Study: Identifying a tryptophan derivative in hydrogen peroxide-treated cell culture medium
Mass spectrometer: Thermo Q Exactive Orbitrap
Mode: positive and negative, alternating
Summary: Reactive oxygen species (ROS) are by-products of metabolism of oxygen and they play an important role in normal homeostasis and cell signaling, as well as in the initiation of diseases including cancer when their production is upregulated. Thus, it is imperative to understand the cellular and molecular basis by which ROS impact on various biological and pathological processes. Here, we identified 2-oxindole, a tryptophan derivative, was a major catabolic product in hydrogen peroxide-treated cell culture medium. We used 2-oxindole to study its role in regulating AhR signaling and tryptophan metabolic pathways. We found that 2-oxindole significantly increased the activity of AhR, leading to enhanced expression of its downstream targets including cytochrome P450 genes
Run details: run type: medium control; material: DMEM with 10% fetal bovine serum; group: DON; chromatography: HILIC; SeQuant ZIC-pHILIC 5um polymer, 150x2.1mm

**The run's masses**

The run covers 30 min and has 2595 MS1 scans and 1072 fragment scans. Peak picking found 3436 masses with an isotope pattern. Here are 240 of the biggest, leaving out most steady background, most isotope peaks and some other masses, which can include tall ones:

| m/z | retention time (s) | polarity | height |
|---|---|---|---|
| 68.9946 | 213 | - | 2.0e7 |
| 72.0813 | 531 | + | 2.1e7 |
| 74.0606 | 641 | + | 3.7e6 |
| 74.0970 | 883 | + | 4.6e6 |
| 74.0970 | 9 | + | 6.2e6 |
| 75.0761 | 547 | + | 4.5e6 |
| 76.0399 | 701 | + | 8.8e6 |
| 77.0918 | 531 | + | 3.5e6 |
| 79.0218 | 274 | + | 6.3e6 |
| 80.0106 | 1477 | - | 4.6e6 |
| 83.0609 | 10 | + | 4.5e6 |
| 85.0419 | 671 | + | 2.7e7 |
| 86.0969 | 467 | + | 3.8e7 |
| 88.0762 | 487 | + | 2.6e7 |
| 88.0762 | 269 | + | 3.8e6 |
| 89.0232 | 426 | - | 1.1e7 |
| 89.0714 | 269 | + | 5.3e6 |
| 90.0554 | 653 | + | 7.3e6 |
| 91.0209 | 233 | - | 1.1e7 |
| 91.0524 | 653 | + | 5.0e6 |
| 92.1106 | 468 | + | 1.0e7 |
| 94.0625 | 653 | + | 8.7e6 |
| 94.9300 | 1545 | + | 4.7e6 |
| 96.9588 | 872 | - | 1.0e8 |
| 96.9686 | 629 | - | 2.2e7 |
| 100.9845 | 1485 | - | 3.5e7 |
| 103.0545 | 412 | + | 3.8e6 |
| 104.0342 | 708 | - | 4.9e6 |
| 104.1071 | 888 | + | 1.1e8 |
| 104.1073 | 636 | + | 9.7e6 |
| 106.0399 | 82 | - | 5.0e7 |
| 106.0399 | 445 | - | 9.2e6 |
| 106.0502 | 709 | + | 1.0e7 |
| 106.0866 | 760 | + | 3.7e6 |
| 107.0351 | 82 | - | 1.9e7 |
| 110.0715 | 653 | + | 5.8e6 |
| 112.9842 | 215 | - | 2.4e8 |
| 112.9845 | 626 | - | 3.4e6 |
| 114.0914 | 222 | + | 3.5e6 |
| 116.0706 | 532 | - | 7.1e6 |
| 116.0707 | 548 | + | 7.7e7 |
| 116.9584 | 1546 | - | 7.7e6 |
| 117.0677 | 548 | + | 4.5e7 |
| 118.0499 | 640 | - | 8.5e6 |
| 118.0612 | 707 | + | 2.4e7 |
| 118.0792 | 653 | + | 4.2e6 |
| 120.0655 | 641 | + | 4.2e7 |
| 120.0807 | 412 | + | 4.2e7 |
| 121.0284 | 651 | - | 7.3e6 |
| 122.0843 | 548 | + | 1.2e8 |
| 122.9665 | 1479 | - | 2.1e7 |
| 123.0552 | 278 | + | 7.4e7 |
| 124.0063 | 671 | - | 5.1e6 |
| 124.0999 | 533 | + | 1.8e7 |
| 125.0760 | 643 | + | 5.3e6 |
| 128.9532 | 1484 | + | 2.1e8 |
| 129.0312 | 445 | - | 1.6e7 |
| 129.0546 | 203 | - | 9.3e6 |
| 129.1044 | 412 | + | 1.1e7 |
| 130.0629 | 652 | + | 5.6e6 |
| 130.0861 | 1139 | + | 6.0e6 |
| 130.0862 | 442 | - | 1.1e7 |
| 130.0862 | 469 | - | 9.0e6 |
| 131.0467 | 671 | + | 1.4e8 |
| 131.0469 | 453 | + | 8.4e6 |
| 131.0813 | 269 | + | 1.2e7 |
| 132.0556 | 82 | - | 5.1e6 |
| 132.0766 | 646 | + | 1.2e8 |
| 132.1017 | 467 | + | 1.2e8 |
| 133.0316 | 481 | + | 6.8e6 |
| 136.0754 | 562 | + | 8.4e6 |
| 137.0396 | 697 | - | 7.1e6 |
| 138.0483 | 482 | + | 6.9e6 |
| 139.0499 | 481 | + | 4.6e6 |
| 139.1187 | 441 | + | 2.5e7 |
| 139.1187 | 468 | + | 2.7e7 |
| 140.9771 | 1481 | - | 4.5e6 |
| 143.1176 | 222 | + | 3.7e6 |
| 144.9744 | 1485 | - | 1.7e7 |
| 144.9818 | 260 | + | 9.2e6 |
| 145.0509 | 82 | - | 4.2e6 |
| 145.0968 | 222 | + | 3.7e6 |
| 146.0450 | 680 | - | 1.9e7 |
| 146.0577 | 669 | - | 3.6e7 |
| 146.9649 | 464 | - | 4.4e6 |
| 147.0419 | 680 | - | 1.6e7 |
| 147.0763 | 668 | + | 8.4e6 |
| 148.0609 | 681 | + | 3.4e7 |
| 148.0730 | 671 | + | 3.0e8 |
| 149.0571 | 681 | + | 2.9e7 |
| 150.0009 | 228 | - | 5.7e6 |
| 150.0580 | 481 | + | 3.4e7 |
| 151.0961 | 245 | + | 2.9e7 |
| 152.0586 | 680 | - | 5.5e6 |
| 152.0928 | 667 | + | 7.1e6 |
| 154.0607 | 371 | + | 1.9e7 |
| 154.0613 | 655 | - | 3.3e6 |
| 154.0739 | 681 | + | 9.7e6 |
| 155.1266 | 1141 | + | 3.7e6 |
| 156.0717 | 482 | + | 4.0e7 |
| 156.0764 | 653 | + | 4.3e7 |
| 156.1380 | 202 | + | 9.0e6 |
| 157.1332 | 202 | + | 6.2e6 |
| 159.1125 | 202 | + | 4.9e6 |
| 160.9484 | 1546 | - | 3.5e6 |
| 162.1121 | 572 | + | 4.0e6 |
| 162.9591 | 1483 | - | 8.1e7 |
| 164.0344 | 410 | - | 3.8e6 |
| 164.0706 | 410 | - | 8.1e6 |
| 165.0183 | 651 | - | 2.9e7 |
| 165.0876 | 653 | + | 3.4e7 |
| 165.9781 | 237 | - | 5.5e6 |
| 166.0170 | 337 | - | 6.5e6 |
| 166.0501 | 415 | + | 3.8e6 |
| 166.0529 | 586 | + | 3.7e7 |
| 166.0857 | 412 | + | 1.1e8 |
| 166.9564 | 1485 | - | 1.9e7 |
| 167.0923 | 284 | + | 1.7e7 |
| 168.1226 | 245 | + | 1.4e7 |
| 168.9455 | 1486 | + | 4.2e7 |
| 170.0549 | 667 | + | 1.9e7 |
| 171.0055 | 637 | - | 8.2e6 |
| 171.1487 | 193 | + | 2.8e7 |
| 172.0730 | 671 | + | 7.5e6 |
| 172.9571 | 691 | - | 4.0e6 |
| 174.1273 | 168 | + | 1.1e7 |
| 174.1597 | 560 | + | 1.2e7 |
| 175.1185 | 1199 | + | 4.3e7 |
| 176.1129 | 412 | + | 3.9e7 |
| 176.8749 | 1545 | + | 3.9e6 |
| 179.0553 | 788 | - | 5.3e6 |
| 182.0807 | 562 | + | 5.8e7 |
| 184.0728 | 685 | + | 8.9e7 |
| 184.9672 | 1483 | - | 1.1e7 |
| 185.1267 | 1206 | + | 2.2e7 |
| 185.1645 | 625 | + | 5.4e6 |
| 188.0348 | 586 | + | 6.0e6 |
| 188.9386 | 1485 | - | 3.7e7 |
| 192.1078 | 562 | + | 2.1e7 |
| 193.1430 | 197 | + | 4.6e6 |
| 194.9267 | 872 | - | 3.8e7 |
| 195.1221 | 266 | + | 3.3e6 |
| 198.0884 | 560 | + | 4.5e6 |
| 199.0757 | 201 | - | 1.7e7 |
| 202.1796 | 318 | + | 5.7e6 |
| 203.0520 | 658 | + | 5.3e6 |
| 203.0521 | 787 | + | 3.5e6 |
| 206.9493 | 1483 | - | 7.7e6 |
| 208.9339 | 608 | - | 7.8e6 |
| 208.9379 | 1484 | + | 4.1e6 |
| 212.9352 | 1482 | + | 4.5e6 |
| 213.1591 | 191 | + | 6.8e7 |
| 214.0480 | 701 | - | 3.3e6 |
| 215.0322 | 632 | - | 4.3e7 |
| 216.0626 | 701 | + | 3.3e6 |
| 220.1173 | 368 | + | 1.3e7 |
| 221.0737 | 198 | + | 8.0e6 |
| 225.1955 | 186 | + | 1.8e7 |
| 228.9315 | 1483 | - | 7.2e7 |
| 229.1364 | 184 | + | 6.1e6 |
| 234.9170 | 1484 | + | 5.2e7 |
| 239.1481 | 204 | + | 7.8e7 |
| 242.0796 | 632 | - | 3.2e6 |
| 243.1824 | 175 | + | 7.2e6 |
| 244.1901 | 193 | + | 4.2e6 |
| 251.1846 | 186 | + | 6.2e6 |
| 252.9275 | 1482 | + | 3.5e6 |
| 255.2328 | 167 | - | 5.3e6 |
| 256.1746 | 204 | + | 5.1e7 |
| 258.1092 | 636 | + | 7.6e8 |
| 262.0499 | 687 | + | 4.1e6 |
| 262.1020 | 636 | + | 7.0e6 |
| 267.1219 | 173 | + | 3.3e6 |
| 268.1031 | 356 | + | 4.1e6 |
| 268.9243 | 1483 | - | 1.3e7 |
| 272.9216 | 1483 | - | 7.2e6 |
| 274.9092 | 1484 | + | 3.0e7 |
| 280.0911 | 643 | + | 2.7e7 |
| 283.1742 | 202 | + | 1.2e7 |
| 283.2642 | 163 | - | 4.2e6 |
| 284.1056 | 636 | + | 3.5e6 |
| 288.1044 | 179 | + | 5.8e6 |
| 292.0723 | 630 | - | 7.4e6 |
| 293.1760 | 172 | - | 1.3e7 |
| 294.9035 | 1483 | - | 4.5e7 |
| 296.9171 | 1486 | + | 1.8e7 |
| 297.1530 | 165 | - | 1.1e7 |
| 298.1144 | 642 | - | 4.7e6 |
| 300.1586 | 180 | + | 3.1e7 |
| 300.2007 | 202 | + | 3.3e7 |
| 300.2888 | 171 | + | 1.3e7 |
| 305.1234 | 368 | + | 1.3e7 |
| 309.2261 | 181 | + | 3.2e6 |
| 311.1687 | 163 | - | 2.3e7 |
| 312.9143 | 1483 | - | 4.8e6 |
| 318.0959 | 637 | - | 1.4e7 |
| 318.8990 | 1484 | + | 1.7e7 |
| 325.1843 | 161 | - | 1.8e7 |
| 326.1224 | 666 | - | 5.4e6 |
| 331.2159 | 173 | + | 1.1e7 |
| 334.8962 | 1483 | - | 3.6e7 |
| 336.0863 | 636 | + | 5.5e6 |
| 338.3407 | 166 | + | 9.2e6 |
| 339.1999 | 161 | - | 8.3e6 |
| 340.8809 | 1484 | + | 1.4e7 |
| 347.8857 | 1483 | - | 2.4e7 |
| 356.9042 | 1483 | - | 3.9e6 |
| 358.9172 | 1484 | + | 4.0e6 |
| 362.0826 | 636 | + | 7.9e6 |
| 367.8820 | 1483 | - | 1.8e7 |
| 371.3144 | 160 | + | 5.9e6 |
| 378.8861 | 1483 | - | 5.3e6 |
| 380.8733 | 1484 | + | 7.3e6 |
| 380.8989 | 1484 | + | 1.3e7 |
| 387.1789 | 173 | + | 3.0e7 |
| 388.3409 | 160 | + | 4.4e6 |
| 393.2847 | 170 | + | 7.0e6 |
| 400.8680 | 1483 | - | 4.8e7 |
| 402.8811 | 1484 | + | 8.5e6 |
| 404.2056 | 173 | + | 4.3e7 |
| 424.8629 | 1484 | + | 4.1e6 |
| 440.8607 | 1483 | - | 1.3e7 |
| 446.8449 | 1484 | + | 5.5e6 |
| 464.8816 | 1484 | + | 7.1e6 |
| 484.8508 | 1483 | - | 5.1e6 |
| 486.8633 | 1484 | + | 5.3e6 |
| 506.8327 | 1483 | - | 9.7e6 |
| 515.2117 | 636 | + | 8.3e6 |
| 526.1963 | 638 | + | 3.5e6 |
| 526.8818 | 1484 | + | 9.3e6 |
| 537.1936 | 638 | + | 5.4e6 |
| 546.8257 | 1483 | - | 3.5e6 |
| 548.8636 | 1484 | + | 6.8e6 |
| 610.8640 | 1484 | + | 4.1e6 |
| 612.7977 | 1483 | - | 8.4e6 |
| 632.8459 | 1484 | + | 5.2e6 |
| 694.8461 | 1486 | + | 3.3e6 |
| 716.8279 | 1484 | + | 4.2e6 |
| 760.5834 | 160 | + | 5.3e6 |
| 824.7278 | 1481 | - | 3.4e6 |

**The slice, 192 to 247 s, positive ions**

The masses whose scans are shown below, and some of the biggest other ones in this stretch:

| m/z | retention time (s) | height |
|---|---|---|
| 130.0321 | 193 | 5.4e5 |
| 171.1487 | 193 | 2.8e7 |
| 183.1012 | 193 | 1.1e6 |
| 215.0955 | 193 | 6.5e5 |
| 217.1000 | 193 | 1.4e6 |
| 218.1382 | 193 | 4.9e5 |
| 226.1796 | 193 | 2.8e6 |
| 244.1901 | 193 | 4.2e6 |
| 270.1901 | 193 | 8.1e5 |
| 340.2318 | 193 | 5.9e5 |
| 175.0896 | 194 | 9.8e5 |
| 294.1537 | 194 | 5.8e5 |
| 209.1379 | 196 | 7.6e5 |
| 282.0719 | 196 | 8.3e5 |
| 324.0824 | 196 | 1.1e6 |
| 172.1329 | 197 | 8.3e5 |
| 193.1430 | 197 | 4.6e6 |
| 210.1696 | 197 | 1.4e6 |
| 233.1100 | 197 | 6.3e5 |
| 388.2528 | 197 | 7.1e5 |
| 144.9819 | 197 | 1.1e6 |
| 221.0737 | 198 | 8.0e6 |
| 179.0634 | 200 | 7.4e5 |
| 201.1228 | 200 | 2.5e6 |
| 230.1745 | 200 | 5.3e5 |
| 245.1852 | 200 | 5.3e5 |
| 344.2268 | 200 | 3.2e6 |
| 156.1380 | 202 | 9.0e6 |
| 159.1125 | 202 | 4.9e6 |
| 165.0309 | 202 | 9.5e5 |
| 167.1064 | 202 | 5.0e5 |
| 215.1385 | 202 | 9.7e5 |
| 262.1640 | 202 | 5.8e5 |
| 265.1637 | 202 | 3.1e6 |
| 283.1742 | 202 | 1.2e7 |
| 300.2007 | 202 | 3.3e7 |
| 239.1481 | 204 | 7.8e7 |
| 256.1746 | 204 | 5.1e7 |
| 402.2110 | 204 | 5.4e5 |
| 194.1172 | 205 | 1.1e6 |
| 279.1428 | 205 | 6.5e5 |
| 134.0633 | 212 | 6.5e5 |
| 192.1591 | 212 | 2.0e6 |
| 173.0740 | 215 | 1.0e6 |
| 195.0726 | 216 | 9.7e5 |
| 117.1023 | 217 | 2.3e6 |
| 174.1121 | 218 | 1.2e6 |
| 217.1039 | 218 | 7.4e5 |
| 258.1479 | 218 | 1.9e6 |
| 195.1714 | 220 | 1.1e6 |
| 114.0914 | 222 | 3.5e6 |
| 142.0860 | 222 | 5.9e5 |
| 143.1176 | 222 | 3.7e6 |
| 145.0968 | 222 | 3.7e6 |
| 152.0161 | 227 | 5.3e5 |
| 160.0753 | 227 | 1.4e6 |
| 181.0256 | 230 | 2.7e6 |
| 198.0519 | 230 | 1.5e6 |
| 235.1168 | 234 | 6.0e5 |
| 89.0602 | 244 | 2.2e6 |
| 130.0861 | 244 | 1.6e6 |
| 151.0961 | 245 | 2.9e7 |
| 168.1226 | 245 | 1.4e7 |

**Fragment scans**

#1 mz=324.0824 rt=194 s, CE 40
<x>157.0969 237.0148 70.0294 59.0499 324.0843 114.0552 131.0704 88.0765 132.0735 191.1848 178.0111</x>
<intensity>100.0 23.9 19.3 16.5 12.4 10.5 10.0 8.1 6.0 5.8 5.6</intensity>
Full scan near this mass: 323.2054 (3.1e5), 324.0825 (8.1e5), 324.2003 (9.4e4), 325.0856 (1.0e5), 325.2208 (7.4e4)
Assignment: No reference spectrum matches. No formula scored well.

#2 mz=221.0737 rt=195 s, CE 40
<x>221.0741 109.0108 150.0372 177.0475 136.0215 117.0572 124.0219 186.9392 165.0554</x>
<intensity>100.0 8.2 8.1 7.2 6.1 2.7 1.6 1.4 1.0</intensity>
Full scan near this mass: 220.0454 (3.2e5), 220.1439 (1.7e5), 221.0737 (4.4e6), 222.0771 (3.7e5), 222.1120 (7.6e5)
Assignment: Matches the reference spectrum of 2-(4-Morpholinyl)benzothiazole. Formula C11H12N2OS, ion [M+H]+, structure c1ccc2sc(N3CCOCC3)nc2c1. Stereochemistry is not determined. Belongs to Organoheterocyclic compounds / Benzothiazoles.
Fragment ions: 109.0108: C6H5S+; 117.0572: C8H7N+•; 124.0219: C6H6NS+ (loss of C5H7NO); 136.0215: C7H6NS+ (piece *c1nc2ccccc2s1); 150.0372: C8H8NS+ (loss of C3H5NO); 221.0741: C11H13N2OS+ precursor

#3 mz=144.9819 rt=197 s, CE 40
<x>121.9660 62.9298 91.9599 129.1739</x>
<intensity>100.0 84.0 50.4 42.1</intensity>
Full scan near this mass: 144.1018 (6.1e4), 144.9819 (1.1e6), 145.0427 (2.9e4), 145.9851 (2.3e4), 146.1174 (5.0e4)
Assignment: Likely inorganic or metal-containing ion.

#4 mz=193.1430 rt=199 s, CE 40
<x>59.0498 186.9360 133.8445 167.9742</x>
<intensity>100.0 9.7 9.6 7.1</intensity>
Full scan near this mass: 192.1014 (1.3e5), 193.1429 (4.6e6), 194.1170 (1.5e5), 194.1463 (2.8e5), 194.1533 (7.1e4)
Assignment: The ion is C9H21O4+.
Fragment ions: 59.0498: C3H7O+

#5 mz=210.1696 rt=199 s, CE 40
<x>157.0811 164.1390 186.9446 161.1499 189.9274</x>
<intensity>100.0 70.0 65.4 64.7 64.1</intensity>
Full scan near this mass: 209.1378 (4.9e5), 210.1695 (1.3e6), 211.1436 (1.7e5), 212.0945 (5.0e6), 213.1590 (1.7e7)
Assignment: The ion is C9H24NO4+. Another ion of the same compound would help confirm this. Much of the strong signal is not assigned to this ion.

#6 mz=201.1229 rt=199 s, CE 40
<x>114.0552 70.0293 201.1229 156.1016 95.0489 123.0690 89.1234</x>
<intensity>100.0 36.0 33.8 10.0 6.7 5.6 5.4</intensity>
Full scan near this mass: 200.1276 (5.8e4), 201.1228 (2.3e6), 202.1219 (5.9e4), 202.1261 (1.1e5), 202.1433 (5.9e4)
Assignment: [M+H]+ of C9H16N2O3, probably dimorpholin-4-ylmethanone, O=C(N1CCOCC1)N1CCOCC1. Likely class: Oxazinanes.
Fragment ions: 70.0293: C3H4NO+; 95.0489: C6H7O+; 114.0552: C5H8NO2+ (piece *C(=O)N1CCOCC1); 156.1016: C8H14NO2+ (loss of CH3NO); 201.1229: C9H17N2O3+ precursor
Structure candidates for C9H16N2O3 [M+H]+, most likely first: dimorpholin-4-ylmethanone, O=C(N1CCOCC1)N1CCOCC1 (0.72); not listed (0.28)

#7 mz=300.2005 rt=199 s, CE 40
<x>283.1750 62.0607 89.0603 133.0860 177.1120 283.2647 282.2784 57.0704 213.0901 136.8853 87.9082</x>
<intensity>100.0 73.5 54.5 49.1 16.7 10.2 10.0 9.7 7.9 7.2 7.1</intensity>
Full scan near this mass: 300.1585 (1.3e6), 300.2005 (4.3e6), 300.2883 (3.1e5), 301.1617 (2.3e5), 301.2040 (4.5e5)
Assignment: The ion is C12H30NO7+. Likely class: Organooxygen compounds.
Fragment ions: 57.0704: C4H9+; 89.0603: C4H9O2+; 133.0860: C6H13O3+

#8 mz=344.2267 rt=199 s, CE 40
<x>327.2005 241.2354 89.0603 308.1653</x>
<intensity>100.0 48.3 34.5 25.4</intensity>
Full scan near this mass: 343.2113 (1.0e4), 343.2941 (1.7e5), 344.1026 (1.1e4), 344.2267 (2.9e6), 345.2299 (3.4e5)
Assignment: The ion is C14H34NO8+. This scan alone may not settle the call.

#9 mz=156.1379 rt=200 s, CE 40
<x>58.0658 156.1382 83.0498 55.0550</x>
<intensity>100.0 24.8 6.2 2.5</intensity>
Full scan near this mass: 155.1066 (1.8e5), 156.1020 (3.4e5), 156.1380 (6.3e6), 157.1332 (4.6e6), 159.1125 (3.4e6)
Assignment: [M+H]+ of C9H17NO, probably Triacetonamine, CC1(C)CC(=O)CC(C)(C)N1. Likely class: Piperidines.
Fragment ions: 58.0658: C3H8N+ (loss of C6H10O); 83.0498: C5H7O+ (loss of C4H11N); 156.1382: C9H18NO+ precursor
Structure candidates for C9H17NO [M+H]+, most likely first: Triacetonamine, CC1(C)CC(=O)CC(C)(C)N1 (0.86); not listed (0.14)

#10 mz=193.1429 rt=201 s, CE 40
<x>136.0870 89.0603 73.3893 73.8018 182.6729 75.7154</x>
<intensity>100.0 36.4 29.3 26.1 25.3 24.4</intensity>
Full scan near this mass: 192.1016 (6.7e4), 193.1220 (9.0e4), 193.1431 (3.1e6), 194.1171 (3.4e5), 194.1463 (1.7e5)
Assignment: The ion is C9H21O4+. This scan alone may not settle the call.

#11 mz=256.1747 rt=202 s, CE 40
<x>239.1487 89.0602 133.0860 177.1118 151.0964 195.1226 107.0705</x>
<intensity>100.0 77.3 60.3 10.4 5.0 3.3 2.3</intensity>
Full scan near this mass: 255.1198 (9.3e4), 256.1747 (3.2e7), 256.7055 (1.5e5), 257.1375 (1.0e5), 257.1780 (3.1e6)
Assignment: Best structure, with high confidence: pentaethylene glycol, OCCOCCOCCOCCOCCO (C10H22O6, [M+NH4]+). Likely class: Organooxygen compounds.
Fragment ions: 89.0602: C4H9O2+ (piece *CCOCCO); 133.0860: C6H13O3+ (piece *CCOCCOCCO); 151.0964: C6H15O4+ (piece *OCCOCCOCCO); 177.1118: C8H17O4+ (piece *CCOCCOCCOCCO); 239.1487: C10H23O6+ (loss of NH3)
Structure candidates for C10H22O6 [M+NH4]+, most likely first: pentaethylene glycol, OCCOCCOCCOCCOCCO (0.91); not listed (0.09)

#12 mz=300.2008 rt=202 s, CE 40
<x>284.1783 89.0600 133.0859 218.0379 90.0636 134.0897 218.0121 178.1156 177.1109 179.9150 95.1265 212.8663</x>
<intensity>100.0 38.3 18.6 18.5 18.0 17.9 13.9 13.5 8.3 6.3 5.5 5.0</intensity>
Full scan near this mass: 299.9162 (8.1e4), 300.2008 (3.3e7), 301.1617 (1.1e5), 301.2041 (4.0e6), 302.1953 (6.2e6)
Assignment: The ion is C12H30NO7+. Much of the strong signal is not assigned to this ion.

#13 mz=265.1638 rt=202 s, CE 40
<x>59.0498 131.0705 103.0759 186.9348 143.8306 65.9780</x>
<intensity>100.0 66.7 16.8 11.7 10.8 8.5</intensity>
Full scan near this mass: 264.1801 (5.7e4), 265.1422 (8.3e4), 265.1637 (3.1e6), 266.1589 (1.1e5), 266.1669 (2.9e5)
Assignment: C12H25O6+; most likely C12H24O6 as [M+H]+. No structure assigned.
Fragment ions: 59.0498: C3H7O+; 103.0759: C5H11O2+; 131.0705: C6H11O3+
Structure candidates for C12H24O6 [M+H]+, most likely first: CC(O)COC(C)COC(C)COC(C)C(=O)O (in silico) (0.16); 2-[2-(2-hydroxypropoxy)propoxy]propyl 2-hydroxypropanoate, CC(O)COC(C)COC(C)COC(=O)C(C)O (0.11); CC(CO)OCC(C)OCC(C)OCC(O)C=O (0.03); not listed (0.70)

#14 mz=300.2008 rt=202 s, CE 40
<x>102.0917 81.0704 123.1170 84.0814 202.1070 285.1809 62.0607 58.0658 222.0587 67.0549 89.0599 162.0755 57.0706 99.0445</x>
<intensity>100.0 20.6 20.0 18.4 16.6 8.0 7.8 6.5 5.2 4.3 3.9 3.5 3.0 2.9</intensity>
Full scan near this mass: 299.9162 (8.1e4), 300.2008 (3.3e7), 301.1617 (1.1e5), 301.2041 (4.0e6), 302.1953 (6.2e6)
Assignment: The ion is C12H30NO7+. Likely class: Organooxygen compounds. This scan alone may not settle the call.
Fragment ions: 67.0549: C5H7+; 81.0704: C6H9+; 123.1170: C9H15+; 202.1070: C9H16NO4+

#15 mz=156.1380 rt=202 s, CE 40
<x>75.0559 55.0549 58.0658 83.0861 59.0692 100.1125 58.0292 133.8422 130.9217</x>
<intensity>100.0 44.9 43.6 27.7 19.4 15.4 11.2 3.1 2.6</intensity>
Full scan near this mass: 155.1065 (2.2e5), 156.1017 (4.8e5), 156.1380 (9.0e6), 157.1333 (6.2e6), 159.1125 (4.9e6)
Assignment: C9H18NO+; most likely C9H17NO as [M+H]+. No structure assigned.
Fragment ions: 55.0549: C4H7+; 58.0292: C2H4NO+ (loss of C7H14); 58.0658: C3H8N+ (loss of C6H10O); 83.0861: C6H11+ (loss of C3H7NO); 100.1125: C6H14N+ (loss of C3H4O)
Structure candidates for C9H17NO [M+H]+, most likely first: Triacetonamine, CC1(C)CC(=O)CC(C)(C)N1 (0.46); N,N,2-trimethylhex-4-enamide, CC=CCC(C)C(=O)N(C)C (0.04); not listed (0.50)

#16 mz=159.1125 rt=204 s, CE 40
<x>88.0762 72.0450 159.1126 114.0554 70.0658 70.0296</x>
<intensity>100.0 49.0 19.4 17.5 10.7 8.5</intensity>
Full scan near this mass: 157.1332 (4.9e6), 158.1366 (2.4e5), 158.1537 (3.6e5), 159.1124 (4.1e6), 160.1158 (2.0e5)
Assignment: C7H15N2O2+; most likely C7H14N2O2 as [M+H]+. No structure assigned.
Fragment ions: 70.0296: C3H4NO+ (loss of C4H11NO); 70.0658: C4H8N+ (loss of C3H7NO2); 72.0450: C3H6NO+ (loss of C4H9NO); 88.0762: C4H10NO+ (loss of C3H5NO); 114.0554: C5H8NO2+ (loss of C2H7N); 159.1126: C7H15N2O2+ precursor
Structure candidates for C7H14N2O2 [M+H]+, most likely first: N-ethylmorpholine-4-carboxamide, CCNC(=O)N1CCOCC1 (0.35); not listed (0.65)

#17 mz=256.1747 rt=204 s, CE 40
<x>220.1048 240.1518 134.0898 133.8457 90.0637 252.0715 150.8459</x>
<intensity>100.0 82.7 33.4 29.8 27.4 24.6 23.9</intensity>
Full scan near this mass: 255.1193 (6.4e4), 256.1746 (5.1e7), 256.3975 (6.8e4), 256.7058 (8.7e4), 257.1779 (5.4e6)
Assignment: Tentative composition C10H26NO6+. Another ion of the same compound would help confirm this. Much of the strong signal is not assigned to this ion.

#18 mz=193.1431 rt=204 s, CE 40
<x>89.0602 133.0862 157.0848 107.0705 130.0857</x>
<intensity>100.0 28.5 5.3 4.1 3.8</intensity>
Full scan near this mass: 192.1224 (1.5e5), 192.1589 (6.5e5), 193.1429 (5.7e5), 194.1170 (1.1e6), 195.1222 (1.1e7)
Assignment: C9H21O4+; most likely C9H20O4 as [M+H]+. No structure assigned.
Fragment ions: 89.0602: C4H9O2+; 107.0705: C4H11O3+ (loss of C5H10O); 133.0862: C6H13O3+ (loss of C3H8O)
Structure candidates for C9H20O4 [M+H]+, most likely first: 2-[2-(2-Propoxyethoxy)ethoxy]ethanol, CCCOCCOCCOCCO (0.07); 2-[2-(2-propan-2-yloxyethoxy)ethoxy]ethanol, CC(C)OCCOCCOCCO (0.05); 2-[2-(1-propan-2-yloxyethoxy)ethoxy]ethanol, CC(C)OC(C)OCCOCCO (0.04); not listed (0.84)

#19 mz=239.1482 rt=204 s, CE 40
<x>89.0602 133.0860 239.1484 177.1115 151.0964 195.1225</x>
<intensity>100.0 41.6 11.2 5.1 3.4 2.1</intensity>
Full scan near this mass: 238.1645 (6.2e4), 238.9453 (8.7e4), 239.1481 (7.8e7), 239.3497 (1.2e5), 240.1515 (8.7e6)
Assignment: Elutes with scan 11, and the two masses fit one molecule, C10H22O6, as [M+NH4]+ there and [M+H]+ here. So this ion is probably C10H23O6+.
Fragment ions: 89.0602: C4H9O2+; 133.0860: C6H13O3+; 239.1484: C10H23O6+ precursor

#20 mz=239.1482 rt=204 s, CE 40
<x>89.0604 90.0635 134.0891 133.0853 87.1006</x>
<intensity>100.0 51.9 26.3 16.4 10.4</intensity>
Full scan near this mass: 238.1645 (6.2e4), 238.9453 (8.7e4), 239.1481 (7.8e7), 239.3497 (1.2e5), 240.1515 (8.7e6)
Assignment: Appears at about the same time as scan 11, and together they fit one molecule, C10H22O6, as [M+NH4]+ there and [M+H]+ here. Tentatively pentaethylene glycol, OCCOCCOCCOCCOCCO (C10H22O6, [M+H]+).

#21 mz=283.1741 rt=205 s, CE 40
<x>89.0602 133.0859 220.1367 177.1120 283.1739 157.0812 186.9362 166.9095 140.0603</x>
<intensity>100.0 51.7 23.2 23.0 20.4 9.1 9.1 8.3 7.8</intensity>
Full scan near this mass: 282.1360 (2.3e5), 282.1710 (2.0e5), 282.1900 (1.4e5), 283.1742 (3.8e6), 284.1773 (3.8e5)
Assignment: Best structure, with high confidence: Hexaethylene glycol, OCCOCCOCCOCCOCCOCCO (C12H26O7, [M+H]+). Likely class: Organooxygen compounds.
Fragment ions: 89.0602: C4H9O2+ (piece *CCOCCO); 133.0859: C6H13O3+ (piece *CCOCCOCCO); 177.1120: C8H17O4+ (piece *CCOCCOCCOCCO); 283.1739: C12H27O7+ precursor
Structure candidates for C12H26O7 [M+H]+, most likely first: Hexaethylene glycol, OCCOCCOCCOCCOCCOCCO (0.91); not listed (0.09)

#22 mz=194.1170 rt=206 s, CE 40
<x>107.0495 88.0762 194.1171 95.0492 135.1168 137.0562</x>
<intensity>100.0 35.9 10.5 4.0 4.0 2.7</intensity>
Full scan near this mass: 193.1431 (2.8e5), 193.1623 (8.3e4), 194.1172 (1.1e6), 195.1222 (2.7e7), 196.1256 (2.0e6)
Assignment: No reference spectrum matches. No formula scored well.

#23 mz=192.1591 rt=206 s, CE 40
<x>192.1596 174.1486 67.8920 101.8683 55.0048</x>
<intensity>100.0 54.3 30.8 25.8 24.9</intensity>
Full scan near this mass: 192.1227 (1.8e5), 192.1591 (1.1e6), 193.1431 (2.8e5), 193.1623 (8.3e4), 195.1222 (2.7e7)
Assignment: C9H22NO3+; most likely C9H21NO3 as [M+H]+. No structure assigned.

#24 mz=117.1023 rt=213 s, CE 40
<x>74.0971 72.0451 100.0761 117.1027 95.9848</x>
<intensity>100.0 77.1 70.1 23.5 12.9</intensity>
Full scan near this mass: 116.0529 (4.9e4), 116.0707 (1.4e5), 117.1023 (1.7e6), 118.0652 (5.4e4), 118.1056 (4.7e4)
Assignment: [M+H]+ of C5H12N2O, probably 1,1-diethylurea, CCN(CC)C(N)=O. Likely class: Organic carbonic acids and derivatives.
Fragment ions: 72.0451: C3H6NO+ (loss of C2H7N); 74.0971: C4H12N+ (loss of HNCO); 100.0761: C5H10NO+ (loss of NH3); 117.1027: C5H13N2O+ precursor
Structure candidates for C5H12N2O [M+H]+, most likely first: 1,1-diethylurea, CCN(CC)C(N)=O (0.75); not listed (0.25)

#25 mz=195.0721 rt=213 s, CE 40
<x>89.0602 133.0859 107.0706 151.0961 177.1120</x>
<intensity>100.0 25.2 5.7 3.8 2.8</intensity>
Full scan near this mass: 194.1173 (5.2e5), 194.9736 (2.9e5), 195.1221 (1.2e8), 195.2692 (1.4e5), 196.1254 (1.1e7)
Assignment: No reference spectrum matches. No formula scored well. The spectrum may be mixed.

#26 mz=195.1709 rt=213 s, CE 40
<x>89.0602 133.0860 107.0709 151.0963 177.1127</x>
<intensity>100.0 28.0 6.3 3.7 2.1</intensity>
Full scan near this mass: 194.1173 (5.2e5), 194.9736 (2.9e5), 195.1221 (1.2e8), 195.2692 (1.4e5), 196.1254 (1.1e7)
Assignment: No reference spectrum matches. No formula scored well. The spectrum may be mixed.

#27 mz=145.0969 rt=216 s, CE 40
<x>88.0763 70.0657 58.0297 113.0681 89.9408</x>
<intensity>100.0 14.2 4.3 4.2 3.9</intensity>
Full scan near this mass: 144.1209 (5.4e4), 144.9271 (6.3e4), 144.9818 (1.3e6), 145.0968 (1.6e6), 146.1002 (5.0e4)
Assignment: C6H13N2O2+; most likely C6H12N2O2 as [M+H]+. No structure assigned.
Fragment ions: 58.0297: C2H4NO+ (loss of C4H9NO); 70.0657: C4H8N+ (loss of C2H5NO2); 88.0763: C4H10NO+ (loss of C2H3NO)

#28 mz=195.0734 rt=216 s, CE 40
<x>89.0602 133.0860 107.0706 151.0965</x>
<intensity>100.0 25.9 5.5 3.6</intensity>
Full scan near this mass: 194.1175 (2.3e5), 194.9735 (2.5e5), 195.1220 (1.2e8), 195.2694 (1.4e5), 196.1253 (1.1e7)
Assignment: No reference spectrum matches. No formula scored well. The spectrum may be mixed.

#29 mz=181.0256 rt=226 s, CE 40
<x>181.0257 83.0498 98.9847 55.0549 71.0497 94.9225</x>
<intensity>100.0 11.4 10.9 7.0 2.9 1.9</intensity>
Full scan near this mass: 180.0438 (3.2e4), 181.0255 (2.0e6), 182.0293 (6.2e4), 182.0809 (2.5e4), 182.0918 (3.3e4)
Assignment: The ion is C5H10O5P+.
Fragment ions: 55.0549: C4H7+; 71.0497: C4H7O+; 83.0498: C5H7O+ (loss of H3PO4); 98.9847: H4O4P+ (loss of C5H6O); 181.0257: C5H10O5P+ precursor
Structure candidates for C5H9O5P [M+H]+, most likely first: O=P12OCC(CO)(CO1)CO2 (0.31); O=P1(O)OCC2(COC2)CO1 (in silico) (0.06); not listed (0.63)

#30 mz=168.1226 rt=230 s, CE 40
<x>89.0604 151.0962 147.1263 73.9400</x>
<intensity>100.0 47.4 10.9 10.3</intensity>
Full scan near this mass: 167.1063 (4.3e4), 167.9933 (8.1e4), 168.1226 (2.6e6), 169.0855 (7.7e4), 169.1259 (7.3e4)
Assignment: The ion is C6H18NO4+.
Fragment ions: 89.0604: C4H9O2+; 151.0962: C6H15O4+ (loss of NH3)
Structure candidates for C6H14O4 [M+NH4]+, most likely first: Triethylene glycol, OCCOCCOCCO (0.39); not listed (0.61)

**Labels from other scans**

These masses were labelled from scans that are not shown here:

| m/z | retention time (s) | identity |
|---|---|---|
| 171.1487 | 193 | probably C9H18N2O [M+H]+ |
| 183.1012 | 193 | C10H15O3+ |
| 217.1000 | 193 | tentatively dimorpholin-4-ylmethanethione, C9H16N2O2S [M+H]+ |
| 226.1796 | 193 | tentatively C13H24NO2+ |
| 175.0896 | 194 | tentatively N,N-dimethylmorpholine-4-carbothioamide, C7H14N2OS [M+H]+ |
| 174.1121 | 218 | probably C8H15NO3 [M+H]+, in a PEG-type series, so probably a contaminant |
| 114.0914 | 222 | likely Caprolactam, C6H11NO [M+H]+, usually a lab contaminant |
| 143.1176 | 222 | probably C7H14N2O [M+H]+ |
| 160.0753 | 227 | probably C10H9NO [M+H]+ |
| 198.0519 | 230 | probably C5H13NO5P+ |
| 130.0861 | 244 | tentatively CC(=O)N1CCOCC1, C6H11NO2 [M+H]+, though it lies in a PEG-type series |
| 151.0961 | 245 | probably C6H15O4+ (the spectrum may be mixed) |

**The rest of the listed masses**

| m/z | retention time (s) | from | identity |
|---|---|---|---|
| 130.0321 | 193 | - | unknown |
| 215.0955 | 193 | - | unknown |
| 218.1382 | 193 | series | likely an ethoxylated polymer, one of a series with steps of C2H4O |
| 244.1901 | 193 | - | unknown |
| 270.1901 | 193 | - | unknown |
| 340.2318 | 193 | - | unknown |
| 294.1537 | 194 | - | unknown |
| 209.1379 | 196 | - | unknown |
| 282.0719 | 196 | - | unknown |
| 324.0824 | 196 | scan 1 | unknown |
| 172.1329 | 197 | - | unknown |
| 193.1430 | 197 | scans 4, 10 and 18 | probably C9H20O4 [M+H]+ |
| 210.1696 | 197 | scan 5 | probably C9H24NO4+ (the spectrum may be mixed) |
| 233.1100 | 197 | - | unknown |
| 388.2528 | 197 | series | likely an ethoxylated polymer, one of a series with steps of C2H4O |
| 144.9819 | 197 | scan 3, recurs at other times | probably an inorganic or metal-containing ion (perhaps background, or a peak's tail) |
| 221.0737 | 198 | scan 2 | putatively 2-(4-Morpholinyl)benzothiazole, C11H12N2OS [M+H]+, usually a lab contaminant |
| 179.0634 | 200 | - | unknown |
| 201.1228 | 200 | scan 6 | likely dimorpholin-4-ylmethanone, C9H16N2O3 [M+H]+, usually a lab contaminant |
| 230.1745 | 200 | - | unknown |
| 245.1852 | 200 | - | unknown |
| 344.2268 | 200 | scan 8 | probably C14H34NO8+, in a PEG-type series, so probably a contaminant |
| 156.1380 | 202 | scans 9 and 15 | likely Triacetonamine, C9H17NO [M+H]+, usually a lab contaminant |
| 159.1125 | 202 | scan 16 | probably C7H14N2O2 [M+H]+ |
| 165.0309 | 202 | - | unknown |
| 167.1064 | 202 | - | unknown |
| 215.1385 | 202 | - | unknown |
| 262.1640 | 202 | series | likely an ethoxylated polymer, one of a series with steps of C2H4O |
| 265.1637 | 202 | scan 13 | probably C12H24O6 [M+H]+ |
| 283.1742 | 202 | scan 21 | Hexaethylene glycol, C12H26O7 [M+H]+, usually a lab contaminant |
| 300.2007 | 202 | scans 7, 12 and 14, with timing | probably [M+NH4]+ of the molecule that gives 283.1742 (Hexaethylene glycol), usually a lab contaminant |
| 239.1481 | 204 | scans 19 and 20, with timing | probably [M+H]+ of the molecule that gives 256.1746 (pentaethylene glycol), usually a lab contaminant |
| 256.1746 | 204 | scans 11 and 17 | pentaethylene glycol, C10H22O6 [M+NH4]+, usually a lab contaminant |
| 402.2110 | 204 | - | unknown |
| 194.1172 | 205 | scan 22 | unknown |
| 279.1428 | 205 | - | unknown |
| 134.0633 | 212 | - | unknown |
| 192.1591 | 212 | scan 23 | probably C9H21NO3 [M+H]+ |
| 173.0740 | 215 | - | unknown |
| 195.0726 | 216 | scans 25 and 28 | unknown |
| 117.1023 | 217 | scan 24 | likely 1,1-diethylurea, C5H12N2O [M+H]+, usually a lab contaminant |
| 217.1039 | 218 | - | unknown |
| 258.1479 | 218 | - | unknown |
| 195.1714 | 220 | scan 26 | unknown |
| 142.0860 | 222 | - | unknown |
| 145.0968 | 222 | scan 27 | probably C6H12N2O2 [M+H]+ |
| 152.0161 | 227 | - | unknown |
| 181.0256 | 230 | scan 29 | C5H10O5P+ |
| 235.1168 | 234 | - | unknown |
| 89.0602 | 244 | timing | probably an in-source fragment of the molecule that gives 168.1226 (C6H18NO4+) |
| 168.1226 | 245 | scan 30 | C6H18NO4+ |

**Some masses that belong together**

- At 202 s, 2 masses probably come from one molecule, Hexaethylene glycol (C12H26O7), usually a lab contaminant: 283.1742 [M+H]+ and 300.2007 [M+NH4]+.
- At 204 s, 2 masses probably come from one molecule, pentaethylene glycol (C10H22O6), usually a lab contaminant: 256.1746 [M+NH4]+ and 239.1481 [M+H]+.